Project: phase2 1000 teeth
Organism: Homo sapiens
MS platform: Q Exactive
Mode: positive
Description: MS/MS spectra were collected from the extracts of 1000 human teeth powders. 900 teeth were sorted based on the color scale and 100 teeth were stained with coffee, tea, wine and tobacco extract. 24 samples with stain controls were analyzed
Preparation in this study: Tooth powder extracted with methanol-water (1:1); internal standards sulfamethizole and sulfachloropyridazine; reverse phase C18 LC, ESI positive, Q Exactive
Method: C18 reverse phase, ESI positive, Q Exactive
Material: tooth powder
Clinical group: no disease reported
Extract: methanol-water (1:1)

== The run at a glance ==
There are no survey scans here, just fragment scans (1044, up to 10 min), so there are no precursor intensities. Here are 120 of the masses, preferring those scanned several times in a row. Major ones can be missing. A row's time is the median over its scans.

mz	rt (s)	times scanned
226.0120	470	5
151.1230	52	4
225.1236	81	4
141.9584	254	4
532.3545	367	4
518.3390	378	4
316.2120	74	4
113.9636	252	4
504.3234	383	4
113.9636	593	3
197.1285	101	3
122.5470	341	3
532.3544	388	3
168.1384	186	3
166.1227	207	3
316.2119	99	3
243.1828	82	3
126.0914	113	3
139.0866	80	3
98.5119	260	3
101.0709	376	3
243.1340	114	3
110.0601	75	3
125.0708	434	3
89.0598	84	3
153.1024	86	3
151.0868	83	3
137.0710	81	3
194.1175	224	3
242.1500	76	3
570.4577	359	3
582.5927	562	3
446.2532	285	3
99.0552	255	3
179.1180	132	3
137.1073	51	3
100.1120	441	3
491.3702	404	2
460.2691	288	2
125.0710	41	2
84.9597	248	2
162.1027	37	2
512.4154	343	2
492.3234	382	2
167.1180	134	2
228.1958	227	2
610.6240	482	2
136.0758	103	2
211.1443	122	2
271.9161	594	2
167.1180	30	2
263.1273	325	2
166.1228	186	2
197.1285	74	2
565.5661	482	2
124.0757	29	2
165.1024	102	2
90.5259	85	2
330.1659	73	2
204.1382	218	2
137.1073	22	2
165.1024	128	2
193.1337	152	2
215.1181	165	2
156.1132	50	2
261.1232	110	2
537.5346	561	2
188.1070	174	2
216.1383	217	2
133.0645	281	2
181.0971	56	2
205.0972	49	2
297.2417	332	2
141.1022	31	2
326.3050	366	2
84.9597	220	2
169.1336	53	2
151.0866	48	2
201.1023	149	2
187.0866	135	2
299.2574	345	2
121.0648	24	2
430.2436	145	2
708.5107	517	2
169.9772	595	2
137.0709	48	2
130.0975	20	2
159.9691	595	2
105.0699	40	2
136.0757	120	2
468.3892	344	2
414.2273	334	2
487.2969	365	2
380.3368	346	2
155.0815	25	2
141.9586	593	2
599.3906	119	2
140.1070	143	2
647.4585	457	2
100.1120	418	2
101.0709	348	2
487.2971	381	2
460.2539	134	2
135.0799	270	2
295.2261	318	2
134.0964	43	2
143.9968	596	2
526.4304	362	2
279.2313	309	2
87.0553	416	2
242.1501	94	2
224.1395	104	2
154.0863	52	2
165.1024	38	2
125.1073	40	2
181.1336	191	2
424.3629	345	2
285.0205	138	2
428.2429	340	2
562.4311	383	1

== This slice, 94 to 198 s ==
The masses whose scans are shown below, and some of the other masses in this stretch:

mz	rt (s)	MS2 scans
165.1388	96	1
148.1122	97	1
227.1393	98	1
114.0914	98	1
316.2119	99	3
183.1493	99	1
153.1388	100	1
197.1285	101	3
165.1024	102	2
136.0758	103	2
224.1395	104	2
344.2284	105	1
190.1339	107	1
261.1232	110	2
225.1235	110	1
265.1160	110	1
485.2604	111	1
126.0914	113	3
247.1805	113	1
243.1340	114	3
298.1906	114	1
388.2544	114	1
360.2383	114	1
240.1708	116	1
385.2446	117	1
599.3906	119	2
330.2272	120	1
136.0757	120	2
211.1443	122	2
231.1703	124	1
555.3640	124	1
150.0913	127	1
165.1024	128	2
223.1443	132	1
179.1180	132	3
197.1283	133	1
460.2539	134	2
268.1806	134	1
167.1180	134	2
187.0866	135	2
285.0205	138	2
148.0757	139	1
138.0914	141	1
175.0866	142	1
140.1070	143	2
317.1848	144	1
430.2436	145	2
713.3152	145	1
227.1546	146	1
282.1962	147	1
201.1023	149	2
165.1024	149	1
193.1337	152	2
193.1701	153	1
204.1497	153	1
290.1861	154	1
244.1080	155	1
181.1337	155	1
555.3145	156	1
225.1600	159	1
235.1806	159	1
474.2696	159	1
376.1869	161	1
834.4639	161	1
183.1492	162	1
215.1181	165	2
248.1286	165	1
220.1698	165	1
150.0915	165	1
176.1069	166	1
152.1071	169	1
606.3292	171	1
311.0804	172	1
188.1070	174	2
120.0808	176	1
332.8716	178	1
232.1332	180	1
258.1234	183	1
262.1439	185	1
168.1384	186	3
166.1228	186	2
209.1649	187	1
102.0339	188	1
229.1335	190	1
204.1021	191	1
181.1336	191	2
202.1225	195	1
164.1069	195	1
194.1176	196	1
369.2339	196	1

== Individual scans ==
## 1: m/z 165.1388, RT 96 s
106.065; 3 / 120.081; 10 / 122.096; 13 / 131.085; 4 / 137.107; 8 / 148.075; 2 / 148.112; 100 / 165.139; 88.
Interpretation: Composition C10H17N2+; not identified further. (p = 1.00).
Annotated peaks:
- 120.081 = C8H10N+ (loss of C2H7N)
- 122.096 = C8H12N+ (loss of C2H5N)
- 137.107 = C8H13N2+ (loss of C2H4)
- 148.112 = C10H14N+ (loss of NH3)
- 165.139 = C10H17N2+ precursor

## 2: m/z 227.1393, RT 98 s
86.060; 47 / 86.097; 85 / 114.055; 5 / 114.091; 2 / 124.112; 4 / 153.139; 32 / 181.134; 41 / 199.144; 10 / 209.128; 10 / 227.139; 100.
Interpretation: Likely formula C11H18N2O3 ([M+H]+, ion C11H19N2O3+). (p = 0.98). Likely class: Carboxylic acids and derivatives.
Annotated peaks:
- 86.060 = C4H8NO+
- 86.097 = C5H12N+
- 114.055 = C5H8NO2+
- 124.112 = C8H14N+
- 153.139 = C9H17N2+ (loss of C2H2O3)
- 181.134 = C10H17N2O+ (loss of CH2O2)
- 199.144 = C10H19N2O2+ (loss of CO)
- 209.128 = C11H17N2O2+ (loss of H2O)
- 227.139 = C11H19N2O3+ precursor
Ranked candidates for C11H18N2O3 [M+H]+:
- CC(C)CC1NC(=O)C2C(O)CCN2C1=O: 0.27
- cyclo(L-Leu-L-4-Hyp), CC(C)CC1NC(=O)C2CC(O)CN2C1=O: 0.12
- cyclo(2-Hydroxy-Pro-Leu), CC(C)CC1NC(=O)C2(O)CCCN2C1=O: 0.09
- CCC(C)C1NC(=O)C2C(O)CCN2C1=O: 0.06
- CC(C)CC1N=C(O)C2CCC(O)N2C1=O: 0.06
- none of these: 0.40

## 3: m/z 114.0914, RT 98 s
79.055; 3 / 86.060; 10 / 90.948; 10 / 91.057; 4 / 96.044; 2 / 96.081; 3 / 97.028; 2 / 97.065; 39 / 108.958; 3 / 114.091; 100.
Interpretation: Likely formula C6H11NO ([M+H]+, ion C6H12NO+). (p = 0.98).
Annotated peaks:
- 79.055 = C6H7+ (loss of H2O + NH3)
- 86.060 = C4H8NO+ (loss of C2H4)
- 96.081 = C6H10N+ (loss of H2O)
- 97.065 = C6H9O+ (loss of NH3)
- 114.091 = C6H12NO+ precursor
Ranked candidates for C6H11NO [M+H]+:
- Caprolactam, OC1=NCCCCC1: 0.35
- 6-aminohex-1-en-3-one, C=CC(=O)CCCN: 0.05
- none of these: 0.60

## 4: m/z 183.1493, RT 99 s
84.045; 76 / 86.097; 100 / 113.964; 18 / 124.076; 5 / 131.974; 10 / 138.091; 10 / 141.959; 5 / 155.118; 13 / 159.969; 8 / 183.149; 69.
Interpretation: Likely formula C10H18N2O ([M+H]+, ion C10H19N2O+). (p = 0.93).
Annotated peaks:
- 84.045 = C4H6NO+ (loss of C6H13N)
- 86.097 = C5H12N+ (loss of C5H7NO)
- 124.076 = C7H10NO+ (loss of C3H9N)
- 138.091 = C8H12NO+ (loss of C2H7N)
- 155.118 = C8H15N2O+ (loss of C2H4)
- 183.149 = C10H19N2O+ precursor
Ranked candidates for C10H18N2O [M+H]+:
- C=CC=CC(=O)NCCCCCN: 0.23
- none of these: 0.77

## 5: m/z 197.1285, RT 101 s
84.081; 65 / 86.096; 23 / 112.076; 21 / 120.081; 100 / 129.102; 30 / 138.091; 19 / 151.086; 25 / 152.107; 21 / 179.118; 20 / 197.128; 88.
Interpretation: Composition C10H17N2O2+; not identified further. May be an in-source fragment. (p = 0.98).
Annotated peaks:
- 84.081 = C5H10N+
- 86.096 = C5H12N+
- 112.076 = C6H10NO+ (loss of C4H7NO)
- 120.081 = C8H10N+ (loss of C2H7NO2)
- 129.102 = C6H13N2O+ (loss of C4H4O)
- 138.091 = C8H12NO+ (loss of C2H5NO)
- 151.086 = C8H11N2O+ (loss of C2H6O)
- 152.107 = C9H14NO+ (loss of CH3NO)
- 179.118 = C10H15N2O+ (loss of H2O)
- 197.128 = C10H17N2O2+ precursor

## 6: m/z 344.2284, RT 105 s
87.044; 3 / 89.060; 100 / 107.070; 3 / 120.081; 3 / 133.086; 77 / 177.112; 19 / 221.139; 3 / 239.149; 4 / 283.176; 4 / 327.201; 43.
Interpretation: [M+NH4]+ of C14H30O8: heptaethylene glycol, OCCOCCOCCOCCOCCOCCOCCO. (p = 0.96). Likely class: Organooxygen compounds.
Annotated peaks:
- 89.060 = C4H9O2+ from *CCOCCO
- 133.086 = C6H13O3+ from *CCOCCOCCO
- 177.112 = C8H17O4+ from *CCOCCOCCOCCO
- 239.149 = C10H23O6+ from *OCCOCCOCCOCCOCCO
- 283.176 = C12H27O7+ from *OCCOCCOCCOCCOCCOCCO
- 327.201 = C14H31O8+ (loss of NH3)
Ranked candidates for C14H30O8 [M+NH4]+:
- heptaethylene glycol, OCCOCCOCCOCCOCCOCCOCCO: 0.96
- none of these: 0.04

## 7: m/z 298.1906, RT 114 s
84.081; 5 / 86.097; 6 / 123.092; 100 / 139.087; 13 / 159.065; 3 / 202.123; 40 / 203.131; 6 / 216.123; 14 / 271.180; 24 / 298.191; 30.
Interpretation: Tentative composition C18H24N3O+. (p = 0.85).
Annotated peaks:
- 84.081 = C5H10N+
- 86.097 = C5H12N+
- 123.092 = C7H11N2+
- 139.087 = C7H11N2O+
- 202.123 = C13H16NO+ (loss of C5H8N2)
- 271.180 = C17H23N2O+ (loss of HCN)
- 298.191 = C18H24N3O+ precursor

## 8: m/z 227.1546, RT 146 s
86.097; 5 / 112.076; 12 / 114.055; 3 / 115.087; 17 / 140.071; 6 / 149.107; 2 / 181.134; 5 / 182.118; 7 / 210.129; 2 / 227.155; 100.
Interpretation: Precursor loses NH3 to 210.129, C6H6 to 149.107. Small ions: 149.107 C9H13N2+.

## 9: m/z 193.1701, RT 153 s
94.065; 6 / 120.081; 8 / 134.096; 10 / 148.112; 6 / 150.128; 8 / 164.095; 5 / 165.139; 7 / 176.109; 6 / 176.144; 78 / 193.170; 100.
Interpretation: Likely formula C12H20N2 ([M+H]+, ion C12H21N2+). (p = 0.87).
Annotated peaks:
- 94.065 = C6H8N+ (loss of C6H13N)
- 120.081 = C8H10N+ (loss of C4H11N)
- 134.096 = C9H12N+ (loss of C3H9N)
- 148.112 = C10H14N+ (loss of C2H7N)
- 150.128 = C10H16N+ (loss of C2H5N)
- 165.139 = C10H17N2+ (loss of C2H4)
- 176.144 = C12H18N+ (loss of NH3)
- 193.170 = C12H21N2+ precursor

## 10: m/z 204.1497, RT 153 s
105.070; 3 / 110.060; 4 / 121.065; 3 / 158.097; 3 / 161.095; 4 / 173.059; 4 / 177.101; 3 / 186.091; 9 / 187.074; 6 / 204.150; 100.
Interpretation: Small ions: 158.097 C11H12N+, 105.070 C8H9+.

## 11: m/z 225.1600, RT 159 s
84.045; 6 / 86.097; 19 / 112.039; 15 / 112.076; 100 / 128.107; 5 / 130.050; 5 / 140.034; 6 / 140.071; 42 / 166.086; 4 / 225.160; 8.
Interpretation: Composition C12H21N2O2+; not identified further. (p = 0.99).
Annotated peaks:
- 84.045 = C4H6NO+
- 86.097 = C5H12N+
- 112.039 = C5H6NO2+
- 112.076 = C6H10NO+
- 128.107 = C7H14NO+ (loss of C5H7NO)
- 140.071 = C7H10NO2+ (loss of C5H11N)
- 166.086 = C9H12NO2+ (loss of C3H9N)
- 225.160 = C12H21N2O2+ precursor

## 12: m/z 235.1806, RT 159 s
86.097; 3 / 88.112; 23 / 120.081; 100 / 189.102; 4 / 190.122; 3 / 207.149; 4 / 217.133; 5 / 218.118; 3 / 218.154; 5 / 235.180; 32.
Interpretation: Likely formula C14H22N2O ([M+H]+, ion C14H23N2O+). (p = 0.97). Likely class: Carboxylic acids and derivatives.
Annotated peaks:
- 88.112 = C5H14N+
- 120.081 = C8H10N+
- 207.149 = C12H19N2O+ (loss of C2H4)
- 218.154 = C14H20NO+ (loss of NH3)
- 235.180 = C14H23N2O+ precursor

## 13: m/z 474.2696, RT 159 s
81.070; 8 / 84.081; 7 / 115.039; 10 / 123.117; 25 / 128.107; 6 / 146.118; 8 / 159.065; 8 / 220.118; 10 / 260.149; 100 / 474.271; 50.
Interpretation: Likely formula C23H39NO9 ([M+H]+, ion C23H40NO9+). (p = 0.94). Likely class: Carboxylic acids and derivatives.
Annotated peaks:
- 81.070 = C6H9+
- 84.081 = C5H10N+
- 115.039 = C5H7O3+
- 123.117 = C9H15+
- 128.107 = C7H14NO+
- 146.118 = C7H16NO2+
- 159.065 = C7H11O4+
- 220.118 = C9H18NO5+
- 260.149 = C12H22NO5+
- 474.271 = C23H40NO9+ precursor
Ranked candidates for C23H39NO9 [M+H]+:
- COC(=O)CCC(=O)OCCOCCN1C(C)(C)CC(OC(=O)CCC(=O)OC)CC1(C)C (in silico): 0.22
- none of these: 0.78

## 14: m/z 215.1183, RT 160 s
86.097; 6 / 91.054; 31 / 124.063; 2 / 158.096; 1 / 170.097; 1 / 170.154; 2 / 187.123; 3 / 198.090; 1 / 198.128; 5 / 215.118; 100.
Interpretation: Likely formula C13H14N2O ([M+H]+, ion C13H15N2O+). (p = 0.72).
Annotated peaks:
- 91.054 = C7H7+
- 158.096 = C11H12N+ (loss of C2H3NO)
- 170.097 = C12H12N+ (loss of CH3NO)
- 187.123 = C12H15N2+ (loss of CO)
- 215.118 = C13H15N2O+ precursor

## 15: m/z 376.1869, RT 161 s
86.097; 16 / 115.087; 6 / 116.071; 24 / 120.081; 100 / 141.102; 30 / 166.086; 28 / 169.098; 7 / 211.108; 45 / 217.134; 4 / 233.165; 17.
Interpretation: Likely formula C19H25N3O5 ([M+H]+, ion C19H26N3O5+). (p = 0.96). Likely class: Carboxylic acids and derivatives.
Annotated peaks:
- 86.097 = C5H12N+
- 115.087 = C5H11N2O+
- 116.071 = C5H10NO2+
- 120.081 = C8H10N+
- 141.102 = C7H13N2O+
- 166.086 = C9H12NO2+
- 169.098 = C8H13N2O2+
- 211.108 = C10H15N2O3+
- 233.165 = C14H21N2O+
Ranked candidates for C19H25N3O5 [M+H]+:
- CC(C)CC1NC(=O)C(CC(=O)NC(Cc2ccccc2)C(=O)O)NC1=O (in silico): 0.22
- none of these: 0.78

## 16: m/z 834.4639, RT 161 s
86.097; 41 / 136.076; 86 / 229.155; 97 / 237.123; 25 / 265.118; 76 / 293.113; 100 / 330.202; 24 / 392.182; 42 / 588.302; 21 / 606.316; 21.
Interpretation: Small ions: 136.076 C8H10NO+, 86.097 C5H12N+.

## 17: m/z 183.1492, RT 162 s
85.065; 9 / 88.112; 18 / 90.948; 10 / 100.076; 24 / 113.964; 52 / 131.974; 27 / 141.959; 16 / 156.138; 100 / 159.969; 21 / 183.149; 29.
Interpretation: Likely formula C10H18N2O ([M+H]+, ion C10H19N2O+). (p = 0.91).
Annotated peaks:
- 85.065 = C5H9O+ (loss of C5H10N2)
- 88.112 = C5H14N+ (loss of C5H5NO)
- 100.076 = C5H10NO+ (loss of C5H9N)
- 156.138 = C9H18NO+ (loss of HCN)
- 183.149 = C10H19N2O+ precursor

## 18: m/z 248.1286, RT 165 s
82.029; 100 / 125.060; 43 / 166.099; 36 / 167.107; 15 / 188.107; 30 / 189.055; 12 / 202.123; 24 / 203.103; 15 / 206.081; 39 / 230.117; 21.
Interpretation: Likely formula C14H17NO3 ([M+H]+, ion C14H18NO3+). (p = 0.94).
Annotated peaks:
- 82.029 = C4H4NO+
- 125.060 = C7H9O2+
- 166.099 = C10H14O2+•
- 167.107 = C10H15O2+ (loss of C4H3NO)
- 188.107 = C12H14NO+ (loss of C2H4O2)
- 189.055 = C11H9O3+ (loss of C3H9N)
- 202.123 = C13H16NO+ (loss of CH2O2)
- 206.081 = C11H12NO3+ (loss of C3H6)
- 230.117 = C14H16NO2+ (loss of H2O)

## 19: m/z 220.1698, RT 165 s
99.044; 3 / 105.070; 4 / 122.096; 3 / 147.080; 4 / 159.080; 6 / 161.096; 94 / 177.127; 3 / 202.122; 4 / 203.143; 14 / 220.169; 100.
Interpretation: Composition C14H22NO+; not identified further. (p = 1.00).
Annotated peaks:
- 105.070 = C8H9+
- 147.080 = C10H11O+ (loss of C4H11N)
- 161.096 = C11H13O+ (loss of C3H9N)
- 203.143 = C14H19O+ (loss of NH3)
- 220.169 = C14H22NO+ precursor

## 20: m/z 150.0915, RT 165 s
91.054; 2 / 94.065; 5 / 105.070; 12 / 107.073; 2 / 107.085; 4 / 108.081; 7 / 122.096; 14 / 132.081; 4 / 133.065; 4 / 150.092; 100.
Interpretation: Composition C9H12NO+; not identified further. (p = 1.00).
Annotated peaks:
- 91.054 = C7H7+ (loss of C2H5NO)
- 94.065 = C6H8N+ (loss of C3H4O)
- 105.070 = C8H9+ (loss of CH3NO)
- 107.085 = C8H11+ (loss of HNCO)
- 108.081 = C7H10N+ (loss of C2H2O)
- 122.096 = C8H12N+ (loss of CO)
- 132.081 = C9H10N+ (loss of H2O)
- 133.065 = C9H9O+ (loss of NH3)
- 150.092 = C9H12NO+ precursor

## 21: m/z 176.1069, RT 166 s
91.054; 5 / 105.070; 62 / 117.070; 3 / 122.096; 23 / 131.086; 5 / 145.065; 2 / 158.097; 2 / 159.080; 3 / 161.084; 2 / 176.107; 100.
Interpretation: Level 2: C3 1 N-Acyl 2-phenylethylamine | C11H13NO | [M+H]+ | C=CC(=O)NCCc1ccccc1 No standard was run, so an isomer is possible.
Annotated peaks:
- 91.054 = C7H7+ benzyl/tropylium
- 105.070 = C8H9+ from *CCc1ccccc1
- 117.070 = C9H9+ (loss of C2H5NO)
- 122.096 = C8H12N+ from *NCCc1ccccc1
- 131.086 = C10H11+ (loss of CH3NO)
- 145.065 = C10H9O+ (loss of CH5N)
- 158.097 = C11H12N+ (loss of H2O)
- 159.080 = C11H11O+ (loss of NH3)
- 176.107 = C11H14NO+ precursor

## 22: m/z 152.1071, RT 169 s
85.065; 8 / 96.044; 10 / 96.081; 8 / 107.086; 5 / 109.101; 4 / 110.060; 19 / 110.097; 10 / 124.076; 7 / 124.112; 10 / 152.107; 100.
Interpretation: Composition C9H14NO+; not identified further. (p = 0.99).
Annotated peaks:
- 85.065 = C5H9O+ (loss of C4H5N)
- 96.044 = C5H6NO+ (loss of C4H8)
- 96.081 = C6H10N+ (loss of C3H4O)
- 107.086 = C8H11+ (loss of CH3NO)
- 109.101 = C8H13+ (loss of HNCO)
- 110.060 = C6H8NO+ (loss of C3H6)
- 110.097 = C7H12N+ (loss of C2H2O)
- 124.076 = C7H10NO+ (loss of C2H4)
- 124.112 = C8H14N+ (loss of CO)
- 152.107 = C9H14NO+ precursor

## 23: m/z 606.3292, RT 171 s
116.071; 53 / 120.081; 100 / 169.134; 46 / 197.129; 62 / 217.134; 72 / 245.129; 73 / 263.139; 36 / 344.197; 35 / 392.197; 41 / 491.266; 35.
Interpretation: Likely formula C33H43N5O6 ([M+H]+, ion C33H44N5O6+). (p = 1.00). Likely class: Polypeptides.
Annotated peaks:
- 116.071 = C5H10NO2+
- 120.081 = C8H10N+
- 169.134 = C9H17N2O+
- 197.129 = C10H17N2O2+
- 217.134 = C13H17N2O+
- 245.129 = C14H17N2O2+
- 263.139 = C14H19N2O3+
- 344.197 = C19H26N3O3+
- 392.197 = C23H26N3O3+
- 491.266 = C28H35N4O4+
Ranked candidates for C33H43N5O6 [M+H]+:
- CC(C)C(N)C(=O)N1CCCC1C(=O)NC(Cc1ccccc1)C(=O)NC(Cc1ccccc1)C(=O)N1CCCC1C(=O)O (in silico): 0.22
- none of these: 0.78

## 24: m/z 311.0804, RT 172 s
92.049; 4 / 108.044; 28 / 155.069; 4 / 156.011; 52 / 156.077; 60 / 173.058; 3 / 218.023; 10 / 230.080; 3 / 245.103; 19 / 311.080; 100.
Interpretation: Neutral formula C12H14N4O4S ([M+H]+); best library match Sulfadimethoxine, SMILES COc1cc(NS(=O)(=O)c2ccc(N)cc2)nc(OC)n1. Compound class: Benzenoids > Benzene and substituted derivatives.
Annotated peaks:
- 92.049 = C6H6N+ from *c1ccc(N)cc1
- 108.044 = C6H6NO+
- 156.011 = C6H6NO2S+ from *S(=O)(=O)c1ccc(N)cc1
- 156.077 = C6H10N3O2+ from *Nc1cc(OC)nc(OC)n1
- 218.023 = C6H8N3O4S+ from *S(=O)(=O)Nc1cc(OC)nc(OC)n1
- 245.103 = C12H13N4O2+ (loss of H2O2S)
- 311.080 = C12H15N4O4S+ precursor

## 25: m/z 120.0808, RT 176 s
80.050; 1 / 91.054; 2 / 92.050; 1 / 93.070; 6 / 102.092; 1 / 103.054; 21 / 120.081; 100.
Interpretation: Composition C8H10N+; not identified further. (p = 1.00).
Annotated peaks:
- 91.054 = C7H7+ (loss of CH3N)
- 93.070 = C7H9+ (loss of HCN)
- 103.054 = C8H7+ (loss of NH3)
- 120.081 = C8H10N+ precursor

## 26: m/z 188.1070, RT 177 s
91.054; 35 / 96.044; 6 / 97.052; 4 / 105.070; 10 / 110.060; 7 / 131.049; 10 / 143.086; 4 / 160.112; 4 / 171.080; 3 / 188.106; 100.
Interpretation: Composition C12H14NO+; not identified further. (p = 0.99).
Annotated peaks:
- 91.054 = C7H7+ (loss of C5H7NO)
- 96.044 = C5H6NO+ (loss of C7H8)
- 105.070 = C8H9+ (loss of C4H5NO)
- 110.060 = C6H8NO+ (loss of C6H6)
- 131.049 = C9H7O+ (loss of C3H7N)
- 143.086 = C11H11+ (loss of CH3NO)
- 160.112 = C11H14N+ (loss of CO)
- 171.080 = C12H11O+ (loss of NH3)
- 188.106 = C12H14NO+ precursor

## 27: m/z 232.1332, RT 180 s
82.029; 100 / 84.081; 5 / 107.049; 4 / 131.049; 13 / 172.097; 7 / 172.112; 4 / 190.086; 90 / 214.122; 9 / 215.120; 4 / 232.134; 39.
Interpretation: Composition C14H18NO2+; not identified further. (p = 0.99).
Annotated peaks:
- 82.029 = C4H4NO+
- 84.081 = C5H10N+
- 107.049 = C7H7O+
- 131.049 = C9H7O+
- 172.112 = C12H14N+ (loss of C2H4O2)
- 190.086 = C11H12NO2+ (loss of C3H6)
- 214.122 = C14H16NO+ (loss of H2O)
- 232.134 = C14H18NO2+ precursor

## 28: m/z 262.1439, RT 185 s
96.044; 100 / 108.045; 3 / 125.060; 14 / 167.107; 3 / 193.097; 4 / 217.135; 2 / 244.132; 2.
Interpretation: Likely formula C15H19NO3 ([M+H]+, ion C15H20NO3+). (p = 0.74).
Annotated peaks:
- 96.044 = C5H6NO+
- 125.060 = C7H9O2+

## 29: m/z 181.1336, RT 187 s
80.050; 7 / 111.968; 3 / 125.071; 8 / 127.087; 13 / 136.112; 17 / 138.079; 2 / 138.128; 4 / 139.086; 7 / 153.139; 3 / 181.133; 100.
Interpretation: Likely formula C10H16N2O ([M+H]+, ion C10H17N2O+). (p = 0.76).
Annotated peaks:
- 80.050 = C5H6N+
- 125.071 = C6H9N2O+ (loss of C4H8)
- 127.087 = C6H11N2O+ (loss of C4H6)
- 136.112 = C9H14N+ (loss of CH3NO)
- 138.079 = C7H10N2O+•
- 138.128 = C9H16N+ (loss of HNCO)
- 139.086 = C7H11N2O+ (loss of C3H6)
- 153.139 = C9H17N2+ (loss of CO)
- 181.133 = C10H17N2O+ precursor

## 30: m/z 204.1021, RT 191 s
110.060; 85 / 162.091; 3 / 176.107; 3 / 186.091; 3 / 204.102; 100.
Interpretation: Composition C12H14NO2+; not identified further. (p = 0.95).
Annotated peaks:
- 110.060 = C6H8NO+ (loss of C6H6O)
- 204.102 = C12H14NO2+ precursor

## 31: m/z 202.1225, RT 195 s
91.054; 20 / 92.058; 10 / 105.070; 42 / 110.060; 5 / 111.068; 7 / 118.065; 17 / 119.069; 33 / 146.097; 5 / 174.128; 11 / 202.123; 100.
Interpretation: Composition C13H16NO+; not identified further. (p = 1.00).
Annotated peaks:
- 91.054 = C7H7+
- 105.070 = C8H9+ (loss of C5H7NO)
- 110.060 = C6H8NO+ (loss of C7H8)
- 118.065 = C8H8N+ (loss of C5H8O)
- 146.097 = C10H12N+ (loss of C3H4O)
- 174.128 = C12H16N+ (loss of CO)
- 202.123 = C13H16NO+ precursor

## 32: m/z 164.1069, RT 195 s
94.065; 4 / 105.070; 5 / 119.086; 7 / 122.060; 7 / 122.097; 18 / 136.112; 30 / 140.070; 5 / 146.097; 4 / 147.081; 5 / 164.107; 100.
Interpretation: Likely formula C10H13NO ([M+H]+, ion C10H14NO+). (p = 0.75).
Annotated peaks:
- 94.065 = C6H8N+ (loss of C4H6O)
- 105.070 = C8H9+ (loss of C2H5NO)
- 119.086 = C9H11+ (loss of CH3NO)
- 122.060 = C7H8NO+ (loss of C3H6)
- 122.097 = C8H12N+ (loss of C2H2O)
- 136.112 = C9H14N+ (loss of CO)
- 146.097 = C10H12N+ (loss of H2O)
- 147.081 = C10H11O+ (loss of NH3)
- 164.107 = C10H14NO+ precursor

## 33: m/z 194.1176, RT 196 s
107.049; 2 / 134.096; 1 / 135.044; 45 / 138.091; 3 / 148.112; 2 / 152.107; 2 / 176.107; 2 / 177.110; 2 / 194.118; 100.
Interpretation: Composition C11H16NO2+; not identified further. (p = 1.00).
Annotated peaks:
- 107.049 = C7H7O+ (loss of C4H9NO)
- 135.044 = C8H7O2+ (loss of C3H9N)
- 138.091 = C8H12NO+ (loss of C3H4O)
- 148.112 = C10H14N+ (loss of CH2O2)
- 176.107 = C11H14NO+ (loss of H2O)
- 194.118 = C11H16NO2+ precursor

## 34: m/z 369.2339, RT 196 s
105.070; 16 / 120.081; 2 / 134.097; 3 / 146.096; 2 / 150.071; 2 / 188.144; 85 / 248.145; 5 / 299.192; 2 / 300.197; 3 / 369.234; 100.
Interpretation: [M+H]+ of C23H29FN2O; a weak lead is CCCC(=O)N(c1ccc(F)cc1)C1CCN(CCc2ccccc2)CC1 or something close to it. (p = 0.50).
Annotated peaks:
- 105.070 = C8H9+
- 188.144 = C13H18N+
- 248.145 = C15H19FNO+
- 369.234 = C23H30FN2O+ precursor

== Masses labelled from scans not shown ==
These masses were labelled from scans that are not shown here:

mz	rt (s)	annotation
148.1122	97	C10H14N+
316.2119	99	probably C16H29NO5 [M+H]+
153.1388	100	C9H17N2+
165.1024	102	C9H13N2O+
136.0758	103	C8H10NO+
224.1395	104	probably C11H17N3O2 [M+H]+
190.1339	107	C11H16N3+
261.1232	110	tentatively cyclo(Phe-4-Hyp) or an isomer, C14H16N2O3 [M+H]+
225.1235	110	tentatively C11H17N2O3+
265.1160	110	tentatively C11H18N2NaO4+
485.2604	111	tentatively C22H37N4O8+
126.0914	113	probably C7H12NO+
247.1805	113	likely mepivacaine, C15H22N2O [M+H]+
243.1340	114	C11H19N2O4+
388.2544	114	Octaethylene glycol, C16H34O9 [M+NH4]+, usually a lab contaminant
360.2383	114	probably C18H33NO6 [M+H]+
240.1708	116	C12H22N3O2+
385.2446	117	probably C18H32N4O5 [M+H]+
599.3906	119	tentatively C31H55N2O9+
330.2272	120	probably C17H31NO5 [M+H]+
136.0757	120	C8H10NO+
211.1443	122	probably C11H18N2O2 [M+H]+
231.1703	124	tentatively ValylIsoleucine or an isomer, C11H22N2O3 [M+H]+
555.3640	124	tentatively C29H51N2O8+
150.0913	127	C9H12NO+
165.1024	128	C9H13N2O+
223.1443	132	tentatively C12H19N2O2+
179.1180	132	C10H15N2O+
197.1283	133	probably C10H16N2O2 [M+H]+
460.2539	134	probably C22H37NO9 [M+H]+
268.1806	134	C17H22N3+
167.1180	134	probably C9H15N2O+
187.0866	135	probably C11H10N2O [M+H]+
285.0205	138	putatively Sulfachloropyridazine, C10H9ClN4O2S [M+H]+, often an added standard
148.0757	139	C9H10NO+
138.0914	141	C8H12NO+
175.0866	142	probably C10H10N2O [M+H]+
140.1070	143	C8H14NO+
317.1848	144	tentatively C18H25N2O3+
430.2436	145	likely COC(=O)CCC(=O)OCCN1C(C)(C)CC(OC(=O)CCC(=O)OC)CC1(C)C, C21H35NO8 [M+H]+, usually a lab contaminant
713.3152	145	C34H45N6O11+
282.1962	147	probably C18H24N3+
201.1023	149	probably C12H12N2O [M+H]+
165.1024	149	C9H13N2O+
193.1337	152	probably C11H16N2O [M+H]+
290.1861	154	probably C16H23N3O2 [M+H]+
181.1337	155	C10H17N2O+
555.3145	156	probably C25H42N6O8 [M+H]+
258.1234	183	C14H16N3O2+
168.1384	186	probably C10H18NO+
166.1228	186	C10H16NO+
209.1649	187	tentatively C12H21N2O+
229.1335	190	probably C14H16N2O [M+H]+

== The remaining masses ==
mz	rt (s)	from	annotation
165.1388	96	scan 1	C10H17N2+
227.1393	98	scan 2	probably C11H18N2O3 [M+H]+
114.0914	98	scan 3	probably C6H11NO [M+H]+
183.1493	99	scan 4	probably C10H18N2O [M+H]+
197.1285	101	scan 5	C10H17N2O2+
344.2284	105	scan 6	heptaethylene glycol, C14H30O8 [M+NH4]+, usually a lab contaminant
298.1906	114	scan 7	tentatively C18H24N3O+
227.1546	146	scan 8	not assigned
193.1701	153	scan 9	probably C12H20N2 [M+H]+
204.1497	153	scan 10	not assigned
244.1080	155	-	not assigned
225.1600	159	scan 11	C12H21N2O2+
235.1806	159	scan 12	probably C14H22N2O [M+H]+
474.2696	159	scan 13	probably C23H39NO9 [M+H]+
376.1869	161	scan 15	probably C19H25N3O5 [M+H]+
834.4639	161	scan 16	not assigned
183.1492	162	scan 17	probably C10H18N2O [M+H]+
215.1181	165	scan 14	probably C13H14N2O [M+H]+
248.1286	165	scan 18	probably C14H17NO3 [M+H]+
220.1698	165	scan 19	C14H22NO+
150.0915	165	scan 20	C9H12NO+
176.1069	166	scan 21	putatively C3 1 N-Acyl 2-phenylethylamine, C11H13NO [M+H]+
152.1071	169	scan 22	C9H14NO+
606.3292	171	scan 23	probably C33H43N5O6 [M+H]+
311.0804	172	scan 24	putatively Sulfadimethoxine, C12H14N4O4S [M+H]+, often an added standard
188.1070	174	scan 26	C12H14NO+
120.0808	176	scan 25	C8H10N+
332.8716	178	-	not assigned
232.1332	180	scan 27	C14H18NO2+
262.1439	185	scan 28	probably C15H19NO3 [M+H]+
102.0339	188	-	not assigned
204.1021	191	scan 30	C12H14NO2+
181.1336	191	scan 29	probably C10H16N2O [M+H]+
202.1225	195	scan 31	C13H16NO+
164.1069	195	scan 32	probably C10H13NO [M+H]+
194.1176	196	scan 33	C11H16NO2+
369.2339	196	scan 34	tentatively CCCC(=O)N(c1ccc(F)cc1)C1CCN(CCc2ccccc2)CC1 or an isomer, C23H29FN2O [M+H]+